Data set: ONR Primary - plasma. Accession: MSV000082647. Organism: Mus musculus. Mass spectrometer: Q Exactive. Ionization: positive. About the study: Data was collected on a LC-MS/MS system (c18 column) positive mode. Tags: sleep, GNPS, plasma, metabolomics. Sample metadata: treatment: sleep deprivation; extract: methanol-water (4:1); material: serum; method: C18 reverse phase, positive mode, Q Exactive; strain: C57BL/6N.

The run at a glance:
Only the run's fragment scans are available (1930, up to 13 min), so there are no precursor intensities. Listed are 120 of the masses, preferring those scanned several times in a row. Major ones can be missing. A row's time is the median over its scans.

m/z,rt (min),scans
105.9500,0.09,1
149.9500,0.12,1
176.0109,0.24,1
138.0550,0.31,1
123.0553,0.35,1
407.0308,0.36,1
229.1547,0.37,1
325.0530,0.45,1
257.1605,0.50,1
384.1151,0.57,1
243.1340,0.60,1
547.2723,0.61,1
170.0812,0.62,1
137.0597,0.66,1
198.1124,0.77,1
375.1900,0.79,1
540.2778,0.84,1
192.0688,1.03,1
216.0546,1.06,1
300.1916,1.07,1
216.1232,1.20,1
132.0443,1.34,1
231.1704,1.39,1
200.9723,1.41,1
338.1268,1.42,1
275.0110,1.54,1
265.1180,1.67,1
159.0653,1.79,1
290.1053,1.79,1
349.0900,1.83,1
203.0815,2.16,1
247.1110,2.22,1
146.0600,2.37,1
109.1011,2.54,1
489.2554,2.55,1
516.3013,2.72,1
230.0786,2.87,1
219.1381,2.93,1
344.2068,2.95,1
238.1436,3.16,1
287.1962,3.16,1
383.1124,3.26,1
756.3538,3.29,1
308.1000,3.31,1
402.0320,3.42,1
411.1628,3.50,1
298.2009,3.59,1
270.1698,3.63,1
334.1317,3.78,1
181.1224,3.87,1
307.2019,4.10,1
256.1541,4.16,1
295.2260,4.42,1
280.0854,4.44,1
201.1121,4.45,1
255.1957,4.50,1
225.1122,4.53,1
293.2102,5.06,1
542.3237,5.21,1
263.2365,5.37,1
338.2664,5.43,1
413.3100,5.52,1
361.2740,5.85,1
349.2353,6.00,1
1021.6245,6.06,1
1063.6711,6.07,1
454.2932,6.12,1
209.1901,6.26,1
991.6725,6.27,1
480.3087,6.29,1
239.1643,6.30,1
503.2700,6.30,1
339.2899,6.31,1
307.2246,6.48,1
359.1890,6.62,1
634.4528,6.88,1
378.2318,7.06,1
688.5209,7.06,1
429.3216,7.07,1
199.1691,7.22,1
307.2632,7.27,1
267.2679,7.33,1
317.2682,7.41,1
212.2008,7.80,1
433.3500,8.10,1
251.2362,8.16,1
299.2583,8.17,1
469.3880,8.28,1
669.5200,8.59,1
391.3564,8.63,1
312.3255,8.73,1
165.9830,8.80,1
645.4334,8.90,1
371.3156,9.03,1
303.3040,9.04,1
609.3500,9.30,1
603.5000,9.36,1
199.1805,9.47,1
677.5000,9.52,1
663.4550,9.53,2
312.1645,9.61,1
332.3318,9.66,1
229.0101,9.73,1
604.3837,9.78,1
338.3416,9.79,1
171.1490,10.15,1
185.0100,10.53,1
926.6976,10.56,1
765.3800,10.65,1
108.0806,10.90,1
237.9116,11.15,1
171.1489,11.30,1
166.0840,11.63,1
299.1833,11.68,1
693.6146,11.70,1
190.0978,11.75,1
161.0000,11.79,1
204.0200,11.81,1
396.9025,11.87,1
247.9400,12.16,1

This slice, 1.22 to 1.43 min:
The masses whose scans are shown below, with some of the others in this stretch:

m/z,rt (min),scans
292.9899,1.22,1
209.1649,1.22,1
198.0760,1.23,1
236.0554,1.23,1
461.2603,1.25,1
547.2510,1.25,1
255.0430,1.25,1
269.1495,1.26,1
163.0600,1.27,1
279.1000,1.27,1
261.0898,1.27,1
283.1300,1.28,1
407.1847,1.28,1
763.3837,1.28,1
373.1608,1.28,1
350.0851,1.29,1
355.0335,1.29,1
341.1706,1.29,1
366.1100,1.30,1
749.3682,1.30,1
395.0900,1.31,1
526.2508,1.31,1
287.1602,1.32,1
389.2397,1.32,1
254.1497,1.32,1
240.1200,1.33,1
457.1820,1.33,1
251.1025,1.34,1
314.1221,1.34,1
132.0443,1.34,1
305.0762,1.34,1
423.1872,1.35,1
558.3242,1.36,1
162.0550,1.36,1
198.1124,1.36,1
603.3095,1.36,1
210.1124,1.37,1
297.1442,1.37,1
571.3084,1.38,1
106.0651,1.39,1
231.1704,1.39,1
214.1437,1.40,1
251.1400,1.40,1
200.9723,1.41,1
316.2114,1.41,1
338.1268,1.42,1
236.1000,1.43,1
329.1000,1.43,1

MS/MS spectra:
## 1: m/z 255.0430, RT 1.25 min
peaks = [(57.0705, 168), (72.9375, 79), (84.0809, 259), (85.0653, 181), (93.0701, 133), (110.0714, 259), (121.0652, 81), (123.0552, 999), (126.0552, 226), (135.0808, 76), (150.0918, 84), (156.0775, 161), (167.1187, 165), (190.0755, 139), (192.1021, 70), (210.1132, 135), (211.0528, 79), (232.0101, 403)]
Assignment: Best ion formula, uncertain: C10H11N2O4S+.

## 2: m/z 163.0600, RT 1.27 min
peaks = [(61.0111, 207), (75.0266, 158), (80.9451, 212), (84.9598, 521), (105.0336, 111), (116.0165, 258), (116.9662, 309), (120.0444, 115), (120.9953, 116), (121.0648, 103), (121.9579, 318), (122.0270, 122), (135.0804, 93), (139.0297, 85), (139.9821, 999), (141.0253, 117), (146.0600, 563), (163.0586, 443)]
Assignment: Best ion formula, uncertain: C6H11O5+. Some main peaks are unassigned, so the spectrum may be mixed.

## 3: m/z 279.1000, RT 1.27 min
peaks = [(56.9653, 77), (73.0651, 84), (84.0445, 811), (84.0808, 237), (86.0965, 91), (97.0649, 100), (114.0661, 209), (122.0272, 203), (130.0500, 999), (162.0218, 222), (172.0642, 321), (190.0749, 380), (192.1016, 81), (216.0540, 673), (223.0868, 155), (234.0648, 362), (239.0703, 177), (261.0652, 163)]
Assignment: Fragments with one fitting formula: 130.0500 C5H8NO3+, 114.0661 C4H8N3O+, 97.0649 C6H9O+, 86.0965 C5H12N+, 84.0808 C5H10N+, 84.0445 C4H6NO+, 73.0651 C4H9O+. No confident formula. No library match.

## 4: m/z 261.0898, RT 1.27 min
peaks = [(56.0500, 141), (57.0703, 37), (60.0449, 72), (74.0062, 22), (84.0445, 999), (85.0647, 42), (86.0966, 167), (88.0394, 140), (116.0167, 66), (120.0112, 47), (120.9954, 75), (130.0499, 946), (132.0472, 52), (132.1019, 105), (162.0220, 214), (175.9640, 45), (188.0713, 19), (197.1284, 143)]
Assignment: Best ion formula, uncertain: C10H17N2O4S+. Class: Carboxylic acids and derivatives.
Peak assignments:
56.0500 C3H6N+
60.0449 C2H6NO+
84.0445 C4H6NO+
85.0647 C5H9O+
86.0966 C5H12N+
88.0394 C3H6NO2+
116.0167 C4H6NOS+
120.0112 C3H6NO2S+
120.9954 C3H5O3S+
130.0499 C5H8NO3+
132.0472 C5H10NOS+
132.1019 C6H14NO2+
162.0220 C5H8NO3S+
197.1284 C10H17N2O2+

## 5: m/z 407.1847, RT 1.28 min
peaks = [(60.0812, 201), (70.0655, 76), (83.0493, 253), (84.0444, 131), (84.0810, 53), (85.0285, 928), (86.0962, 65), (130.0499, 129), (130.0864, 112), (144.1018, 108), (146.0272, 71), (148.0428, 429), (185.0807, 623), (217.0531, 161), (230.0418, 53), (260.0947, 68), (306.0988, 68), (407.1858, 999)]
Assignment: Tentative formulas, best first: C17H31N2O7S+, score 0.54. Assuming C17H31N2O7S+: fragment formulas: 260.0947 C11H18NO4S+, 217.0531 C9H13O4S+, 185.0807 C9H13O4+, 148.0428 C5H10NO2S+, 146.0272 C5H8NO2S+, 144.1018 C7H14NO2+, 130.0864 C6H12NO2+, 130.0499 C5H8NO3+, 86.0962 C5H12N+, 85.0285 C4H5O2+, 84.0810 C5H10N+, 84.0444 C4H6NO+, 83.0493 C5H7O+, 70.0655 C4H8N+, 60.0812 C3H10N+. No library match.

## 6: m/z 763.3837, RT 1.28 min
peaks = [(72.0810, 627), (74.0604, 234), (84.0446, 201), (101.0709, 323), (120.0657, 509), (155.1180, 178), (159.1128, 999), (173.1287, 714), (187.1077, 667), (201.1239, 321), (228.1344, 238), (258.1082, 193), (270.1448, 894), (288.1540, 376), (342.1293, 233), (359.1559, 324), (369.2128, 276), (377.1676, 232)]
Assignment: Fragments with one fitting formula: 173.1287 C8H17N2O2+, 159.1128 C7H15N2O2+, 155.1180 C8H15N2O+, 120.0657 C4H10NO3+, 101.0709 C4H9N2O+, 84.0446 C4H6NO+, 74.0604 C3H8NO+, 72.0810 C4H10N+. No confident formula. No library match.

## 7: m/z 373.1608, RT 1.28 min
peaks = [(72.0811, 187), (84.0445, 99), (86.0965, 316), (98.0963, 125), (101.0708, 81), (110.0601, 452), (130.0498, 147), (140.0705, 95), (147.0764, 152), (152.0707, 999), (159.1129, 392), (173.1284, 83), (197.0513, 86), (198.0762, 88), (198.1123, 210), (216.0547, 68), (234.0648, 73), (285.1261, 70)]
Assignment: Fragments with one fitting formula: 173.1284 C8H17N2O2+, 159.1129 C7H15N2O2+, 152.0707 C8H10NO2+, 147.0764 C5H11N2O3+, 140.0705 C7H10NO2+, 130.0498 C5H8NO3+, 110.0601 C6H8NO+, 101.0708 C4H9N2O+, 98.0963 C6H12N+, 86.0965 C5H12N+, 84.0445 C4H6NO+, 72.0811 C4H10N+. Tentative formulas, best first: C16H25N2O8+, score 0.41. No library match.

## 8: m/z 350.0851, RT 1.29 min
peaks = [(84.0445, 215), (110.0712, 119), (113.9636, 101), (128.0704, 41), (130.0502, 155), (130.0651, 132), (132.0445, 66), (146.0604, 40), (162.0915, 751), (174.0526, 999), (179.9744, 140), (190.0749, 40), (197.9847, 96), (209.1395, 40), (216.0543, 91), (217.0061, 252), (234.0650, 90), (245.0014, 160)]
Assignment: Precursor loses C6H8O6 to 174.0526. Fragments with one fitting formula: 130.0651 C9H8N+, 130.0502 C5H8NO3+, 110.0712 C5H8N3+, 84.0445 C4H6NO+. No confident formula. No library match.

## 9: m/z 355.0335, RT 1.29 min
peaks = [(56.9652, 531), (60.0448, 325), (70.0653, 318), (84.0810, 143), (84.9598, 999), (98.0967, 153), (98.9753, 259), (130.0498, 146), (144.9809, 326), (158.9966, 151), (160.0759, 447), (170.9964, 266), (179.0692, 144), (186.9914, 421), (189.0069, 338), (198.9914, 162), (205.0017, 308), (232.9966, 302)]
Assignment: Probably not a sample metabolite as such: calcium adduct ion, CaC13H15O9+.

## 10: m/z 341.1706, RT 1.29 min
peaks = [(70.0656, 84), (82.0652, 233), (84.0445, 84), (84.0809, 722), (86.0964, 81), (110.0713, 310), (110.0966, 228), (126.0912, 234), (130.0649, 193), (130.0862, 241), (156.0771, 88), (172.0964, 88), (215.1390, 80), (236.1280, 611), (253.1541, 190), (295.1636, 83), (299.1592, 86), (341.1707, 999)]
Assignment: Best ion formula, uncertain: C16H25N2O6+.
Peak assignments:
70.0656 C4H8N+
82.0652 C5H8N+
84.0445 C4H6NO+
84.0809 C5H10N+
86.0964 C5H12N+
110.0966 C7H12N+
126.0912 C7H12NO+
130.0649 C9H8N+
130.0862 C6H12NO2+
172.0964 C8H14NO3+
215.1390 C10H19N2O3+
236.1280 C13H18NO3+
253.1541 C13H21N2O3+
299.1592 C14H23N2O5+
341.1707 precursor

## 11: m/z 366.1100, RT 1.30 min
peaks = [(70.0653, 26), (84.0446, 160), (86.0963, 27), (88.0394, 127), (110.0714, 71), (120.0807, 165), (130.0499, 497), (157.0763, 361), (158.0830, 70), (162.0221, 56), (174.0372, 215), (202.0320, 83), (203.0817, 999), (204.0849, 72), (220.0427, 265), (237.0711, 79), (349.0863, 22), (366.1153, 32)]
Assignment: Best ion formula, uncertain: C16H20N3O5S+.
Structure candidates for C16H19N3O5S [M+H]+, most likely first:
CC(=O)NC(CSC(c1c[nH]c2ccccc12)C(N)C(=O)O)C(=O)O (in silico), p=0.17
something else, p=0.83
Peak assignments:
84.0446 C4H6NO+
88.0394 C3H6NO2+
110.0714 C5H8N3+
120.0807 C8H10N+
130.0499 C5H8NO3+
157.0763 C10H9N2+
162.0221 C5H8NO3S+
174.0372 C10H8NS+
202.0320 C11H8NOS+
203.0817 C11H11N2O2+
220.0427 C11H10NO2S+
366.1153 precursor

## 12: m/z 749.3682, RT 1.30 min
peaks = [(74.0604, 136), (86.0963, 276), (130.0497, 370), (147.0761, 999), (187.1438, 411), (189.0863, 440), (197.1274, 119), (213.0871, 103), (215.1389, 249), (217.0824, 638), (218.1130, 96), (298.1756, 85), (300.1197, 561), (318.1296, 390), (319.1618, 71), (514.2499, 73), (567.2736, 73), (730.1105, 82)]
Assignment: Fragments with one fitting formula: 147.0761 C5H11N2O3+, 130.0497 C5H8NO3+, 86.0963 C5H12N+, 74.0604 C3H8NO+. No confident formula. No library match.

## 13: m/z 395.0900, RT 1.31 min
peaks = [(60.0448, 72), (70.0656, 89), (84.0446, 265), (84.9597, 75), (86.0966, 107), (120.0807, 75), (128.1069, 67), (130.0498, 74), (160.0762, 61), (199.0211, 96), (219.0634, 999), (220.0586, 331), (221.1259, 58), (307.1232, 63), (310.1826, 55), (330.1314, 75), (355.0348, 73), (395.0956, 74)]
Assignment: Fragments with one fitting formula: 130.0498 C5H8NO3+, 128.1069 C7H14NO+, 120.0807 C8H10N+, 86.0966 C5H12N+, 84.0446 C4H6NO+, 70.0656 C4H8N+, 60.0448 C2H6NO+. No confident formula. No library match.

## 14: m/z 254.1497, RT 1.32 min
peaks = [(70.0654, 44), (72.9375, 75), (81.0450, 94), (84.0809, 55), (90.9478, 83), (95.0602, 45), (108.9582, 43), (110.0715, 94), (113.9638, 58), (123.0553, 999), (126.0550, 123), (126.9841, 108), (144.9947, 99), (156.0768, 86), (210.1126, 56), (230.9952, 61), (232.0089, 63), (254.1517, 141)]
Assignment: Fragments with one fitting formula: 156.0768 C6H10N3O2+, 126.0550 C6H8NO2+, 123.0553 C6H7N2O+, 110.0715 C5H8N3+, 84.0809 C5H10N+, 81.0450 C4H5N2+. Tentative formulas, best first: C12H20N3O3+, score 0.17. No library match.

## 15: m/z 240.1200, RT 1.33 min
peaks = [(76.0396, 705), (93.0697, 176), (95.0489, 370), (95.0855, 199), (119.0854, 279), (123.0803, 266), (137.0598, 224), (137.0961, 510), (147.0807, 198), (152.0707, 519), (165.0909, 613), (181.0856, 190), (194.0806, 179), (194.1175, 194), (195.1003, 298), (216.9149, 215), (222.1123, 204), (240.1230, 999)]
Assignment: Fragments with one fitting formula: 95.0855 C7H11+, 76.0396 C2H6NO2+. Tentative formulas, best first: C10H19NNaO4+, score 0.08. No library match.

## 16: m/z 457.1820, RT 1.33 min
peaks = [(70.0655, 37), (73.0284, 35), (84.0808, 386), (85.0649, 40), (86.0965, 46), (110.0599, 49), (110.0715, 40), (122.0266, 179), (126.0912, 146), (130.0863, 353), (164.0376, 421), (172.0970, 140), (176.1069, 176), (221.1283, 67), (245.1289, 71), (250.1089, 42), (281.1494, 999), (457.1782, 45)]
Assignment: Precursor loses C6H8O6 to 281.1494. Fragments with one fitting formula: 172.0970 C8H14NO3+, 130.0863 C6H12NO2+, 126.0912 C7H12NO+, 84.0808 C5H10N+. Tentative formulas, best first: C21H33N2O5S2+, score 0.21. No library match.

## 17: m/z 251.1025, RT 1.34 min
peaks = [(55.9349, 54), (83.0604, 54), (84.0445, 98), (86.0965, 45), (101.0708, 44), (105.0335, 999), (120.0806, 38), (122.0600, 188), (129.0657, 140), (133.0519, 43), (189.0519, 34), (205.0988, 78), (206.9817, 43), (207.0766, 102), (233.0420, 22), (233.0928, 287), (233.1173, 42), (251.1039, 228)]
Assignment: Tentatively 5-amino-2-benzamido-5-oxopentanoic acid, NC(=O)CCC(NC(=O)c1ccccc1)C(=O)O (C12H14N2O4, [M+H]+).
Structure candidates for C12H14N2O4 [M+H]+, most likely first:
5-amino-2-benzamido-5-oxopentanoic acid, NC(=O)CCC(NC(=O)c1ccccc1)C(=O)O, p=0.69
something else, p=0.31
Peak assignments:
83.0604 C4H7N2+
84.0445 C4H6NO+
101.0708 C4H9N2O+
105.0335 C7H5O+
122.0600 C7H8NO+
129.0657 C5H9N2O2+
207.0766 C10H11N2O3+
233.0928 C12H13N2O3+
251.1039 precursor

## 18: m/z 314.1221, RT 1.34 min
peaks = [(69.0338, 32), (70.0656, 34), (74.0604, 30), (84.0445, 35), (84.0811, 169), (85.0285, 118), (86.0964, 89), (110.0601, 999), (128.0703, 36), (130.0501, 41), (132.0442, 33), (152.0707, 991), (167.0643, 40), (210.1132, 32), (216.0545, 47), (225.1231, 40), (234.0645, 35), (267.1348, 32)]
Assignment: C14H20NO7+; most likely C14H19NO7 as [M+H]+. No structure assigned. Class: Organooxygen compounds.
Structure candidates for C14H19NO7 [M+H]+, most likely first:
CC(=O)Nc1ccc(OC2OC(CO)C(O)C(O)C2O)cc1, p=0.39
CC(=O)Nc1ccccc1OC1OC(CO)C(O)C(O)C1O, p=0.14
something else, p=0.47
Peak assignments:
84.0811 C5H10N+
85.0285 C4H5O2+
86.0964 C5H12N+
110.0601 C6H8NO+
130.0501 C5H8NO3+
152.0707 C8H10NO2+

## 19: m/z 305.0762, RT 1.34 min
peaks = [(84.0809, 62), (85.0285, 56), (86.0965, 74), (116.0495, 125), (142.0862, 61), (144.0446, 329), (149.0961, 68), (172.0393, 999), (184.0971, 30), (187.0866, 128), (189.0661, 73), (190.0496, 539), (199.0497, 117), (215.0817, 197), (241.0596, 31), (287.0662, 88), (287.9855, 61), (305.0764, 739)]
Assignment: C14H13N2O6+; most likely C14H12N2O6 as [M+H]+. No structure assigned. Class: Carboxylic acids and derivatives.
Structure candidates for C14H12N2O6 [M+H]+, most likely first:
2-(2-oxo-1,2-dihydroquinoline-4-carboxamido)succinic acid, O=C(O)CC(NC(=O)c1cc(O)nc2ccccc12)C(=O)O, p=0.17
something else, p=0.83
Peak assignments:
85.0285 C4H5O2+
116.0495 C8H6N+
144.0446 C9H6NO+
172.0393 C10H6NO2+
187.0866 C11H11N2O+
189.0661 C10H9N2O2+
190.0496 C10H8NO3+
199.0497 C11H7N2O2+
215.0817 C12H11N2O2+
287.0662 C14H11N2O5+
305.0764 precursor

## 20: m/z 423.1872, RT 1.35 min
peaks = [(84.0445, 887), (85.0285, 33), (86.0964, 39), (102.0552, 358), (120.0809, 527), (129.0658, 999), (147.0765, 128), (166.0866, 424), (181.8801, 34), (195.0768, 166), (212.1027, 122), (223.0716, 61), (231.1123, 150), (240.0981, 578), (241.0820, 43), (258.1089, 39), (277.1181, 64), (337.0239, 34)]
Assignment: C19H27N4O7+; most likely C19H26N4O7 as [M+H]+. No structure assigned.
Peak assignments:
84.0445 C4H6NO+
102.0552 C4H8NO2+
120.0809 C8H10N+
129.0658 C5H9N2O2+
147.0765 C5H11N2O3+
166.0866 C9H12NO2+
195.0768 C9H11N2O3+
212.1027 C9H14N3O3+
223.0716 C10H11N2O4+
231.1123 C13H15N2O2+
240.0981 C10H14N3O4+
241.0820 C10H13N2O5+
277.1181 C14H17N2O4+

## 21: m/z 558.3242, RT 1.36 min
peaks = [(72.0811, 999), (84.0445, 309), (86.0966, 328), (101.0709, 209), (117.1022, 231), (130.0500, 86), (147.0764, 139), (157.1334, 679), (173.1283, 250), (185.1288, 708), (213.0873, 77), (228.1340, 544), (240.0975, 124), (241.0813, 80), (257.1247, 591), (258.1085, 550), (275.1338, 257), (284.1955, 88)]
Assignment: Best ion formula, uncertain: C24H44N7O8+.
Peak assignments:
72.0811 C4H10N+
84.0445 C4H6NO+
86.0966 C5H12N+
101.0709 C4H9N2O+
117.1022 C5H13N2O+
130.0500 C5H8NO3+
147.0764 C5H11N2O3+
157.1334 C8H17N2O+
173.1283 C8H17N2O2+
185.1288 C9H17N2O2+
213.0873 C9H13N2O4+
228.1340 C10H18N3O3+
240.0975 C10H14N3O4+
241.0813 C10H13N2O5+
257.1247 C10H17N4O4+
258.1085 C10H16N3O5+
275.1338 C8H17N7O4+•

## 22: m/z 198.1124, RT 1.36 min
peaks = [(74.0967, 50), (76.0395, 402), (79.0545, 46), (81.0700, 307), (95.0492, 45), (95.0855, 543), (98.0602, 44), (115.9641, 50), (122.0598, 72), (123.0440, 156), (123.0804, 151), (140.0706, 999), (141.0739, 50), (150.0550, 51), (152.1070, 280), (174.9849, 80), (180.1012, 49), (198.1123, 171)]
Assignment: C10H16NO3+; most likely C10H15NO3 as [M+H]+. No structure assigned. Class: Carboxylic acids and derivatives.
Structure candidates for C10H15NO3 [M+H]+, most likely first:
Octadienoylglycine, CCCC=CCCC(=O)N=CC(=O)O, p=0.28
something else, p=0.72
Peak assignments:
74.0967 C4H12N+
76.0395 C2H6NO2+
79.0545 C6H7+
81.0700 C6H9+
95.0492 C6H7O+
95.0855 C7H11+
98.0602 C5H8NO+
122.0598 C7H8NO+
123.0440 C7H7O2+
123.0804 C8H11O+
140.0706 C7H10NO2+
150.0550 C8H8NO2+
152.1070 C9H14NO+
180.1012 C10H14NO2+
198.1123 precursor

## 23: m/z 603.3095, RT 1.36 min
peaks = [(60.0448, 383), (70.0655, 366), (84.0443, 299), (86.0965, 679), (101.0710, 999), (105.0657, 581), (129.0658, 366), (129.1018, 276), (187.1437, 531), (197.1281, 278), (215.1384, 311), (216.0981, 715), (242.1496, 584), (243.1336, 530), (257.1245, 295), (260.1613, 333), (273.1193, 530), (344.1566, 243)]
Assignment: C24H43N8O10+; most likely C24H42N8O10 as [M+H]+. No structure assigned. Class: Carboxylic acids and derivatives.
Structure candidates for C24H42N8O10 [M+H]+, most likely first:
CC(C)CC(NC(=O)C(CCC(N)=O)NC(=O)C(C)NC(=O)CNC(=O)C(CCC(N)=O)NC(=O)C(N)CO)C(=O)O (in silico), p=0.13
something else, p=0.87
Peak assignments:
60.0448 C2H6NO+
70.0655 C4H8N+
84.0443 C4H6NO+
86.0965 C5H12N+
101.0710 C4H9N2O+
105.0657 C3H9N2O2+
129.0658 C5H9N2O2+
129.1018 C6H13N2O+
187.1437 C9H19N2O2+
197.1281 C10H17N2O2+
215.1384 C10H19N2O3+
216.0981 C8H14N3O4+
242.1496 C11H20N3O3+
243.1336 C11H19N2O4+
257.1245 C10H17N4O4+

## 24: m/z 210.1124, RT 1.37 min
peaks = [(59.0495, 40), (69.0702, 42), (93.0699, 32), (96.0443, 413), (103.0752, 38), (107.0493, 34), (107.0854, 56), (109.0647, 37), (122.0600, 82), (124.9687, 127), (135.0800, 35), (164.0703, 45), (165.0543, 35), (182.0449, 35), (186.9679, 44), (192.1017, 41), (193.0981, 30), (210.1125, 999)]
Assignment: The ion is C11H16NO3+.
Structure candidates for C11H15NO3 [M+H]+, most likely first:
CCC(C)C(C(=O)O)n1ccccc1=O (in silico), p=0.06
4-methyl-2-(2-oxo-1-pyridinyl)pentanoic acid, CC(C)CC(C(=O)O)n1ccccc1=O, p=0.04
something else, p=0.90
Peak assignments:
59.0495 C3H7O+
69.0702 C5H9+
93.0699 C7H9+
96.0443 C5H6NO+
103.0752 C5H11O2+
107.0493 C7H7O+
107.0854 C8H11+
109.0647 C7H9O+
122.0600 C7H8NO+
135.0800 C9H11O+
164.0703 C9H10NO2+
165.0543 C9H9O3+
192.1017 C11H14NO2+
210.1125 precursor

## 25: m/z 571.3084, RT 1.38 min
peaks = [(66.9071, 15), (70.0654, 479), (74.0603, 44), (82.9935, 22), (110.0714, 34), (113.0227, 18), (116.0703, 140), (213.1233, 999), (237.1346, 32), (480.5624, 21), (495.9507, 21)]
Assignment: Fragments with one fitting formula: 116.0703 C5H10NO2+, 70.0654 C4H8N+. No confident formula. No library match.

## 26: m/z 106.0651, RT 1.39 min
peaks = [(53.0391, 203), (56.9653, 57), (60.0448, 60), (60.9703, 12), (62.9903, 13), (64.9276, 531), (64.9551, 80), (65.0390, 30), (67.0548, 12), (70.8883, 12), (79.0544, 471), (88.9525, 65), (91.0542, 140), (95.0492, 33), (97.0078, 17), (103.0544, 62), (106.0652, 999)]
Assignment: The ion is C7H8N+.

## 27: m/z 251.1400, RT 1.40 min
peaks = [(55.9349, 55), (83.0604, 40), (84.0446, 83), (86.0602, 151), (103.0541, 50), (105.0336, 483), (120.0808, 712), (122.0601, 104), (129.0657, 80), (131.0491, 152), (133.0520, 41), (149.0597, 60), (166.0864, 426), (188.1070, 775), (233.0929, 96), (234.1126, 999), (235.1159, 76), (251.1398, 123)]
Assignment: C13H19N2O3+; most likely C13H18N2O3 as [M+H]+. No structure assigned. Class: Carboxylic acids and derivatives.
Structure candidates for C13H18N2O3 [M+H]+, most likely first:
2-(4-aminobutanoylamino)-3-phenylpropanoic acid, NCCCC(=O)NC(Cc1ccccc1)C(=O)O (in silico), p=0.21
something else, p=0.79
Peak assignments:
84.0446 C4H6NO+
86.0602 C4H8NO+
103.0541 C8H7+
105.0336 C7H5O+
120.0808 C8H10N+
122.0601 C7H8NO+
129.0657 C5H9N2O2+
131.0491 C9H7O+
149.0597 C9H9O2+
166.0864 C9H12NO2+
188.1070 C12H14NO+
234.1126 C13H16NO3+
251.1398 precursor

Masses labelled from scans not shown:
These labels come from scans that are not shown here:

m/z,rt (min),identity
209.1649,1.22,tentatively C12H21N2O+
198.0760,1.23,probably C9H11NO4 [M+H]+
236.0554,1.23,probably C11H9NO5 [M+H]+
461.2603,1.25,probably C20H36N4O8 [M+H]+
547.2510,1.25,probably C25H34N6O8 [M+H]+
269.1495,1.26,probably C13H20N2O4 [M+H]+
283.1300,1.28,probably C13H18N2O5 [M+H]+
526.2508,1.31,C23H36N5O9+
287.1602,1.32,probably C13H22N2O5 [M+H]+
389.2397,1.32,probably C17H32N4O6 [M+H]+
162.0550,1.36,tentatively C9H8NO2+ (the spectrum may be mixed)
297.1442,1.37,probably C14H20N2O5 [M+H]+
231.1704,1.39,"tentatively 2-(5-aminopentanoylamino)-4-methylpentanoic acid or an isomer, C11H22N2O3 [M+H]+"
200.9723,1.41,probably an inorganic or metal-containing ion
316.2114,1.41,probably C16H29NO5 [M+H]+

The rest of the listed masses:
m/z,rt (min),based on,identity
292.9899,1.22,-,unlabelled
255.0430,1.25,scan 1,tentatively C10H11N2O4S+
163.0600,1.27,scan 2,tentatively C6H11O5+ (the spectrum may be mixed)
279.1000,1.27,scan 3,unlabelled
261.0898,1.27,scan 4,tentatively C10H17N2O4S+
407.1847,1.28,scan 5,unlabelled
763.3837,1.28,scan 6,unlabelled
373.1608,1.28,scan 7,unlabelled
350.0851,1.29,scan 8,unlabelled
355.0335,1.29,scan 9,probably a calcium adduct ion
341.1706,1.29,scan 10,tentatively C16H25N2O6+
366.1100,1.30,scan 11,tentatively C16H20N3O5S+
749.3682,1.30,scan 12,unlabelled
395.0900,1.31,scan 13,unlabelled
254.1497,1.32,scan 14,unlabelled
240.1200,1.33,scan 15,unlabelled
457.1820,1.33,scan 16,unlabelled
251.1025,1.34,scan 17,"tentatively 5-amino-2-benzamido-5-oxopentanoic acid, C12H14N2O4 [M+H]+"
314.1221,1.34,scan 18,probably C14H19NO7 [M+H]+
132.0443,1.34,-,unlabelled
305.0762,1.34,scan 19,probably C14H12N2O6 [M+H]+
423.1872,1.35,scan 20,probably C19H26N4O7 [M+H]+
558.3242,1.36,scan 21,tentatively C24H44N7O8+
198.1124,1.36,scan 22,probably C10H15NO3 [M+H]+
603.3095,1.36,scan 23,probably C24H42N8O10 [M+H]+
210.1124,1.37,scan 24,C11H16NO3+
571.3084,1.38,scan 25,unlabelled
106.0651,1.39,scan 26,probably C7H8N+
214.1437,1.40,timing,probably [M+H-NH3]+ of the molecule that gives 231.1704 (C11H22N2O3)
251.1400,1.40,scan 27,probably C13H18N2O3 [M+H]+
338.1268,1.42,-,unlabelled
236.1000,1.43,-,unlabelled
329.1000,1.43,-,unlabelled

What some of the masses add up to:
- At 1.39 min, 2 masses probably come from one molecule, tentatively 2-(5-aminopentanoylamino)-4-methylpentanoic acid or an isomer (C11H22N2O3): 231.1704 [M+H]+ and 214.1437 [M+H-NH3]+.